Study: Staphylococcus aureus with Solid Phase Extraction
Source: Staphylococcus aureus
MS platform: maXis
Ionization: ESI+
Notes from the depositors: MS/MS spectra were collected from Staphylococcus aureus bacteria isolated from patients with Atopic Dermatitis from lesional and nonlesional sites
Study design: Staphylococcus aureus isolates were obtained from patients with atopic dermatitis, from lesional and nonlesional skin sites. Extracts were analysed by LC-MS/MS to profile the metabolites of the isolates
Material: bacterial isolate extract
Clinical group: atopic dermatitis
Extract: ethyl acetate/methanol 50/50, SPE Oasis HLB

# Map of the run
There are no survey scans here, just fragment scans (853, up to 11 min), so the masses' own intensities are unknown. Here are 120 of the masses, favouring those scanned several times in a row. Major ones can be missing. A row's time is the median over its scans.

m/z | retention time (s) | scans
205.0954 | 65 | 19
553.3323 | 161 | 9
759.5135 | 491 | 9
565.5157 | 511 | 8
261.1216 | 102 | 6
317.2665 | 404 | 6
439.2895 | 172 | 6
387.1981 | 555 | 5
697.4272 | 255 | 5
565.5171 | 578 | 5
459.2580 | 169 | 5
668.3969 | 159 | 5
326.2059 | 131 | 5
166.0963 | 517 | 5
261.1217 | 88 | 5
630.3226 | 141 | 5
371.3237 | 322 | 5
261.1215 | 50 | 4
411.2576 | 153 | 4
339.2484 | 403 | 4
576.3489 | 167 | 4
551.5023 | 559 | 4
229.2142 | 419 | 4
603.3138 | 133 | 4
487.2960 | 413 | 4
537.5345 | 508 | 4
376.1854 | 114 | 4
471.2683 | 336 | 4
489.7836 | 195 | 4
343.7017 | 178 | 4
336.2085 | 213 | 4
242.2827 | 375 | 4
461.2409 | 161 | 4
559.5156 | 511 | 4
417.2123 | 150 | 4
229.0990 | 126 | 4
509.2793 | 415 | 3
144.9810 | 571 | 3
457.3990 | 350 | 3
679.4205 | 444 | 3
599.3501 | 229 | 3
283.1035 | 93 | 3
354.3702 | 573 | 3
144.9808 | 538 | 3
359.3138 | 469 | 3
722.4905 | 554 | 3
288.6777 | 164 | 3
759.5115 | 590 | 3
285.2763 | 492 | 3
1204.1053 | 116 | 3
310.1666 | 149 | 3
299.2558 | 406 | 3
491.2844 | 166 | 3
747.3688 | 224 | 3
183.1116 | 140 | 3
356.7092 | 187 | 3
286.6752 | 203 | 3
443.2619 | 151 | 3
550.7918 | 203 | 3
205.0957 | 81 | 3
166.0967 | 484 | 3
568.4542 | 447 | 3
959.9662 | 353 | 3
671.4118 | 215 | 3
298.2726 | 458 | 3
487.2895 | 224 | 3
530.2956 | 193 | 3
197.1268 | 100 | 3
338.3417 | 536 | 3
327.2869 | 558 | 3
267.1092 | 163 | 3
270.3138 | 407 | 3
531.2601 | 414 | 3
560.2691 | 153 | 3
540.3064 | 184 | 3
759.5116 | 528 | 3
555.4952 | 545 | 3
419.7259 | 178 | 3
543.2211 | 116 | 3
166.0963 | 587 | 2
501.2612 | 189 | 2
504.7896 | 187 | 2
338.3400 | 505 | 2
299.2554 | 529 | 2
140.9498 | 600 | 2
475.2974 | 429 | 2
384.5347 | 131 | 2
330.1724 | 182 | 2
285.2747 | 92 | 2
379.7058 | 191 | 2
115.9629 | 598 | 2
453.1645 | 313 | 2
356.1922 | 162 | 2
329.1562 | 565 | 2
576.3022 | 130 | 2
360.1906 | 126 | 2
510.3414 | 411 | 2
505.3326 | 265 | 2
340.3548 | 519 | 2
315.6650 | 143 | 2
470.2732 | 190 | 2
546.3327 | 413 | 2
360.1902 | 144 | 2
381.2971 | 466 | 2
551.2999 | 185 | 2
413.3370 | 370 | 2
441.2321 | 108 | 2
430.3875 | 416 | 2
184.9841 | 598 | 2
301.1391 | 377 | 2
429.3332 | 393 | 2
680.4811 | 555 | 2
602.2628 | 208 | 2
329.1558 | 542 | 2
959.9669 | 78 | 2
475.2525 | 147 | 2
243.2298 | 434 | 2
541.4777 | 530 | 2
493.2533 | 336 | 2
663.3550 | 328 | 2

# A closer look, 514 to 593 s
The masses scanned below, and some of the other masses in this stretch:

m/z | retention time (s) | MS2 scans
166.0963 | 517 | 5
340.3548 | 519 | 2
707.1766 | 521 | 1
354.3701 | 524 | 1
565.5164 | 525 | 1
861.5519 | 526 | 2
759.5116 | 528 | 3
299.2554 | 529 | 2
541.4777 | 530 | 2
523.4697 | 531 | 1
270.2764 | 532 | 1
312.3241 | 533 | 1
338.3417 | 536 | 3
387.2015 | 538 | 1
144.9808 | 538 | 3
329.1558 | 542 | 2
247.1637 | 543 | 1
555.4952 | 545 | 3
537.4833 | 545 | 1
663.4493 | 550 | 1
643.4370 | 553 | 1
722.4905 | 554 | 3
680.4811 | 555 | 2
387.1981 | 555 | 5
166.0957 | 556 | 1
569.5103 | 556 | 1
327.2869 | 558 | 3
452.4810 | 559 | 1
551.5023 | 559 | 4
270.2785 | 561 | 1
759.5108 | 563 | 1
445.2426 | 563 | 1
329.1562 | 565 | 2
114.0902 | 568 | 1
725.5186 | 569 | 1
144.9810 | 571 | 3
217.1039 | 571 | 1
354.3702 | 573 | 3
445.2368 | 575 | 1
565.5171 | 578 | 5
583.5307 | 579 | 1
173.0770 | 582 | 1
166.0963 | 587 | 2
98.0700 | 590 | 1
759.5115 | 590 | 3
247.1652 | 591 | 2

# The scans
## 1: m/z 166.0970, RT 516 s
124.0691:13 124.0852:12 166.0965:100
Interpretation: Best ion formula, uncertain: C8H12N3O+. This scan alone may not settle the call.

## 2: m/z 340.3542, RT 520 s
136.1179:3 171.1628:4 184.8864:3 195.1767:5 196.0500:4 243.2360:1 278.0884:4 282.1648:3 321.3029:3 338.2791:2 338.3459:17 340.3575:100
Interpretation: Ion formula C22H46NO+; adduct and structure open. This scan alone may not settle the call.

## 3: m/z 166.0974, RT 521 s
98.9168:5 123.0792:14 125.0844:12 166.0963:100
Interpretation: Best ion formula, uncertain: C8H12N3O+. This scan alone may not settle the call.

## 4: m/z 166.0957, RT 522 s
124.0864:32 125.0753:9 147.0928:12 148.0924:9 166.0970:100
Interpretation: Likely formula C8H11N3O ([M+H]+, ion C8H12N3O+). Class: Organonitrogen compounds. This scan alone may not settle the call.
Peak assignments:
166.0970: C8H12N3O+ precursor
124.0864: C6H10N3+

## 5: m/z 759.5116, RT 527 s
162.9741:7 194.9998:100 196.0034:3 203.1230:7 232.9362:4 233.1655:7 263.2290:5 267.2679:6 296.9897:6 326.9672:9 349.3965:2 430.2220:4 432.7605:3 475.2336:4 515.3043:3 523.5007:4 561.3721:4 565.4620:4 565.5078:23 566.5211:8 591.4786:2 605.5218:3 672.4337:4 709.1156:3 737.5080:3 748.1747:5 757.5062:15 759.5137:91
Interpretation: Likely formula C39H77O10P ([M+Na]+, ion C39H77NaO10P+). Class: Glycerophospholipids.
Peak assignments:
759.5137: C39H77NaO10P+ precursor
561.3721: C26H58O10P+
267.2679: C18H35O+

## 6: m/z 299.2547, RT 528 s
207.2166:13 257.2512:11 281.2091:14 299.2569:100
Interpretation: Best ion formula, uncertain: C18H35O3+. This scan alone may not settle the call.

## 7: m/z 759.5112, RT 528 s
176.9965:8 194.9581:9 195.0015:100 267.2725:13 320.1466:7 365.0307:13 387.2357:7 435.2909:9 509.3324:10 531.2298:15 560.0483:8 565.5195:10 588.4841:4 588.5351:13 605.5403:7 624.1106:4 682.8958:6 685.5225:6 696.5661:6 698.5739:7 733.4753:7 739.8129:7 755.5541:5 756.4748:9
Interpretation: Best ion formula, uncertain: C39H77NaO10P+.
Peak assignments:
195.0015: C3H9NaO6P+

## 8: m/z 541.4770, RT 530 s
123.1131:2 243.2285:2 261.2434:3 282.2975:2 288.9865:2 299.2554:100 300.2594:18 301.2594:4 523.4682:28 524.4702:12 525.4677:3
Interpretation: Likely formula C33H64O5 ([M+H]+, ion C33H65O5+). This scan alone may not settle the call.
Peak assignments:
523.4682: C33H63O4+
299.2554: C18H35O3+

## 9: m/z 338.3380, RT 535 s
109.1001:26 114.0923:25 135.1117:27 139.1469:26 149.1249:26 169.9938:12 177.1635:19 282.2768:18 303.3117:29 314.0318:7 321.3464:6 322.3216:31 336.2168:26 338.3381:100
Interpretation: Best ion formula, uncertain: C22H44NO+. This scan alone may not settle the call.
Peak assignments:
338.3381: C22H44NO+ precursor
282.2768: C18H36NO+
177.1635: C13H21+
139.1469: C10H19+
114.0923: C6H12NO+
109.1001: C8H13+

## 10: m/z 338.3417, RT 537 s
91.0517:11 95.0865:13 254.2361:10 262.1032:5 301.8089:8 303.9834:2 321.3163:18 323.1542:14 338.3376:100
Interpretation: Best ion formula, uncertain: C22H44NO+.

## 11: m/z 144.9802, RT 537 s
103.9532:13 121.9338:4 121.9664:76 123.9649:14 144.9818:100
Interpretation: Reads as iron adduct ion (FeC3H7NO2+). This scan alone may not settle the call.

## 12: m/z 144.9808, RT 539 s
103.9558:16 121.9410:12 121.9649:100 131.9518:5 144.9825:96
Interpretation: Reads as inorganic or metal-containing ion.

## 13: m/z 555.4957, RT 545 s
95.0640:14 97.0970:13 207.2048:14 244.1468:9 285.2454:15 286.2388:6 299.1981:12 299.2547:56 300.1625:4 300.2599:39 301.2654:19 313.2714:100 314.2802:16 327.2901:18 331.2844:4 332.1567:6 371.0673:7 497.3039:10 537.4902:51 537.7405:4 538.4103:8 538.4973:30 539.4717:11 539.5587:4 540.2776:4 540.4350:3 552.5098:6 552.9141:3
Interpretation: Best ion formula, uncertain: C34H67O5+.
Peak assignments:
537.4902: C34H65O4+
327.2901: C20H39O3+
313.2714: C19H37O3+
299.2547: C18H35O3+

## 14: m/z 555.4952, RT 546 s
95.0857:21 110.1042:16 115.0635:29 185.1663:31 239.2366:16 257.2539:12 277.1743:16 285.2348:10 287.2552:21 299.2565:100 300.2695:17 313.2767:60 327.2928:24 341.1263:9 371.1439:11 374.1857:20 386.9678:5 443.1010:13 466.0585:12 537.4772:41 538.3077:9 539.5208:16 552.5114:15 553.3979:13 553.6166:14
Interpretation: Best ion formula, uncertain: C34H67O5+.

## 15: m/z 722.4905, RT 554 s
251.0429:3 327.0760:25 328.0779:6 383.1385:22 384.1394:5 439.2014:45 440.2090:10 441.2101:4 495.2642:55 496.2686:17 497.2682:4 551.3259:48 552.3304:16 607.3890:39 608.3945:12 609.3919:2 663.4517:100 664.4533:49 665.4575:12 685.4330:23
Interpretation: Best ion formula, uncertain: C44H69NO5P+.
Peak assignments:
663.4517: C42H64O4P+
607.3890: C38H56O4P+
551.3259: C34H48O4P+
495.2642: C30H40O4P+
439.2014: C26H32O4P+

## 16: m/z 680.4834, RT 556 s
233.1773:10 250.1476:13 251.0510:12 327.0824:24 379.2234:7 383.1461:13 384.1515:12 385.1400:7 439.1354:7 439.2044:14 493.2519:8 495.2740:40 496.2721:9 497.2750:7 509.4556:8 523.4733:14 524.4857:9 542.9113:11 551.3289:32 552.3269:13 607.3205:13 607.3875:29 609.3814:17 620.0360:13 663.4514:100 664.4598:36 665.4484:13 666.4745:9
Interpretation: [M+NH4]+ of C42H63O4P; best candidate, uncertain: Tris(2,4-di-tert-butylphenyl)phosphate, CC(C)(C)c1ccc(OP(=O)(Oc2ccc(C(C)(C)C)cc2C(C)(C)C)Oc2ccc(C(C)(C)C)cc2C(C)(C)C)c(C(C)(C)C)c1. This scan alone may not settle the call.
Structure candidates for C42H63O4P [M+NH4]+, most likely first:
0.58 Tris(2,4-di-tert-butylphenyl)phosphate, CC(C)(C)c1ccc(OP(=O)(Oc2ccc(C(C)(C)C)cc2C(C)(C)C)Oc2ccc(C(C)(C)C)cc2C(C)(C)C)c(C(C)(C)C)c1
0.42 other
Peak assignments:
663.4514: C42H64O4P+
607.3875: C38H56O4P+
552.3269: C33H47NO4P+
551.3289: C34H48O4P+
524.4857: C36H62NO+
497.2750: C30H42O4P+
439.2044: C26H32O4P+

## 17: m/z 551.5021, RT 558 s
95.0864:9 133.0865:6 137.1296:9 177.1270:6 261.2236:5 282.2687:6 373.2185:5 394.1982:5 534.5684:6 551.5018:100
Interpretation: Best ion formula, uncertain: C35H67O4+. Another ion of the same compound would help confirm this.

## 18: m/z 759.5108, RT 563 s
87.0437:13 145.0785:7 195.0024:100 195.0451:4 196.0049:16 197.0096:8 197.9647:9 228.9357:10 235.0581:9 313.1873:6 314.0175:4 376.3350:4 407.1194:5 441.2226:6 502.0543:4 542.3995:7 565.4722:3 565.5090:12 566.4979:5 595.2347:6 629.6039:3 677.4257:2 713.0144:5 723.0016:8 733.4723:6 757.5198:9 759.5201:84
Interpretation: Best ion formula, uncertain: C39H77NaO10P+.
Peak assignments:
759.5201: C39H77NaO10P+ precursor
195.0451: C13H7O2+
87.0437: C4H7O2+

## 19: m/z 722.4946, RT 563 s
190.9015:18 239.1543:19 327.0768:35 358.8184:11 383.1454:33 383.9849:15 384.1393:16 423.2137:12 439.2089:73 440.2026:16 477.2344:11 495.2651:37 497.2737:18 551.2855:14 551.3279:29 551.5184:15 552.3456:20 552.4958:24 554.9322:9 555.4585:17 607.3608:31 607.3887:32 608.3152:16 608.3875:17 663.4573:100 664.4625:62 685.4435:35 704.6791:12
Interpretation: Best ion formula, uncertain: C44H69NO5P+.

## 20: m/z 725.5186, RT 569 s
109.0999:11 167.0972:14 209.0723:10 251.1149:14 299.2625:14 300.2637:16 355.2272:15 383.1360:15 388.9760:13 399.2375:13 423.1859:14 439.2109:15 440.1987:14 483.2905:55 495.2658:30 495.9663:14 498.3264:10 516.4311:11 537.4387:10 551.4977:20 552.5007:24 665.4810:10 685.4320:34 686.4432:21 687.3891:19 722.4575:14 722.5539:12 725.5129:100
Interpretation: Best ion formula, uncertain: C38H76O10P+. What was isolated is the M+2 isotope of that ion.

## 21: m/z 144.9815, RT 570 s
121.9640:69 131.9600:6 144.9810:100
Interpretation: Reads as inorganic or metal-containing ion.

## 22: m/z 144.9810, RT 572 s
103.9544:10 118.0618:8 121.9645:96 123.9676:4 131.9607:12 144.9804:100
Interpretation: Reads as inorganic or metal-containing ion.

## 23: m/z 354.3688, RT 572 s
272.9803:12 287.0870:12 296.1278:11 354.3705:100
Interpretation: Best ion formula, uncertain: C23H48NO+. This scan alone may not settle the call.

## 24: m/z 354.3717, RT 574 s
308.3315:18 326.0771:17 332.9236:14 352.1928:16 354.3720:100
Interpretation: Best ion formula, uncertain: C23H48NO+.

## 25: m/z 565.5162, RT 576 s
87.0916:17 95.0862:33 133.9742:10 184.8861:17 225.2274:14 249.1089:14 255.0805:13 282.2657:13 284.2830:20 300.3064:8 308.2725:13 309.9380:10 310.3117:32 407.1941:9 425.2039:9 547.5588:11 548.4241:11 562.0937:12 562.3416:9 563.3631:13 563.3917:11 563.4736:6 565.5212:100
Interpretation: Small ions: 95.0862 C7H11+, 87.0916 C4H11N2+. No confident formula. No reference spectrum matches.

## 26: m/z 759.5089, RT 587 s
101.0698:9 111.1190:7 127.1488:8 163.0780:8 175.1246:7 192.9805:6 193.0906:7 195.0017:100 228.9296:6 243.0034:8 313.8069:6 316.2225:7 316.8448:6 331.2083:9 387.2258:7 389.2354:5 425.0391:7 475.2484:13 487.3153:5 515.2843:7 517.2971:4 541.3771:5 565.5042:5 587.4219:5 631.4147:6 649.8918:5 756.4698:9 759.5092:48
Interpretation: Likely formula C39H77O10P ([M+Na]+, ion C39H77NaO10P+). This scan alone may not settle the call.
Peak assignments:
759.5092: C39H77NaO10P+ precursor
195.0017: C3H9NaO6P+
127.1488: C9H19+

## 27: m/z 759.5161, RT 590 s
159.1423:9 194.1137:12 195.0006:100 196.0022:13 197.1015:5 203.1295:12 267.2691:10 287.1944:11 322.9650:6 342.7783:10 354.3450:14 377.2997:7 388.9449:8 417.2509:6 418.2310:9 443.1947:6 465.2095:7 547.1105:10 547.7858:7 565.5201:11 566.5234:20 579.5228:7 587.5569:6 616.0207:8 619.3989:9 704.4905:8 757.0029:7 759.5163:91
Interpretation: Likely formula C39H77O10P ([M+Na]+, ion C39H77NaO10P+). This scan alone may not settle the call.
Peak assignments:
759.5163: C39H77NaO10P+ precursor
267.2691: C18H35O+
197.1015: C7H17O6+

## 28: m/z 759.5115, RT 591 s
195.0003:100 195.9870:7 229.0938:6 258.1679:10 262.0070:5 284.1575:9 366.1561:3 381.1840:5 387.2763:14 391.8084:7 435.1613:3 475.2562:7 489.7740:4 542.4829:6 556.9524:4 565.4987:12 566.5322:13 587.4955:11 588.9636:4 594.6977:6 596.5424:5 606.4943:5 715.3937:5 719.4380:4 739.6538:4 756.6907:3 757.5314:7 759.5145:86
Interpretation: Best ion formula, uncertain: C39H77NaO10P+.
Peak assignments:
759.5145: C39H77NaO10P+ precursor
229.0938: C9H19NaO3P+

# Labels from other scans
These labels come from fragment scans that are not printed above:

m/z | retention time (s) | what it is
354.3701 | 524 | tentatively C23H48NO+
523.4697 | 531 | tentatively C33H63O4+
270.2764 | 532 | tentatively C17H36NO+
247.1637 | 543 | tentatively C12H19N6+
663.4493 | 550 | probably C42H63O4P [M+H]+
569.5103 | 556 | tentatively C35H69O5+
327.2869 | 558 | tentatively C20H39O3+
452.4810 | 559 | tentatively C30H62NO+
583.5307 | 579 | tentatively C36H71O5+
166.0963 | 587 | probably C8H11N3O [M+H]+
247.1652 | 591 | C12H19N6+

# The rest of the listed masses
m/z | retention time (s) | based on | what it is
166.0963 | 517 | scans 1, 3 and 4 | probably C8H11N3O [M+H]+
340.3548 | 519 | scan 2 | probably C22H46NO+
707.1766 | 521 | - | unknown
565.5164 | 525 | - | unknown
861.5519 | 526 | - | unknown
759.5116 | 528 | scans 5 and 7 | probably C39H77O10P [M+Na]+
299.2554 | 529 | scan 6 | tentatively C18H35O3+
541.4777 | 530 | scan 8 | probably C33H64O5 [M+H]+
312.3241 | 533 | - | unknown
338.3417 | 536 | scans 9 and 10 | tentatively C22H44NO+
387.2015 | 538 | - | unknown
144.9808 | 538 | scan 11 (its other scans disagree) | probably an iron adduct ion
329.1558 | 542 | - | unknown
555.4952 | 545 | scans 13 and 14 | tentatively C34H67O5+
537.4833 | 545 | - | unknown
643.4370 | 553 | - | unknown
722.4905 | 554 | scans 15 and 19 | tentatively C44H69NO5P+
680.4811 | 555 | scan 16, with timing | probably [M+NH4]+ of the molecule that gives 663.4493 (C42H63O4P)
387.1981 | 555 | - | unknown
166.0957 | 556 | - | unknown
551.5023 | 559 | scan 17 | tentatively C35H67O4+
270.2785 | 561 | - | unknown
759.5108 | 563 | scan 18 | tentatively C39H77NaO10P+
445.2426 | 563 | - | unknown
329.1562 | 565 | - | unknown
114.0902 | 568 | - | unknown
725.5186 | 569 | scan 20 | perhaps an isotope peak of C38H76O10P+
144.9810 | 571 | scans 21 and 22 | probably an inorganic or metal-containing ion
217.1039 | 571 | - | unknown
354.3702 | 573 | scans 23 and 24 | tentatively C23H48NO+
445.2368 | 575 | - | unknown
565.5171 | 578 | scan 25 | unknown
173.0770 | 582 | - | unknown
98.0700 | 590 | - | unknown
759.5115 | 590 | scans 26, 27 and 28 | probably C39H77O10P [M+Na]+

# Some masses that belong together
- At 550 s, 2 masses probably come from one molecule, C42H63O4P: 663.4493 [M+H]+ and 680.4811 [M+NH4]+.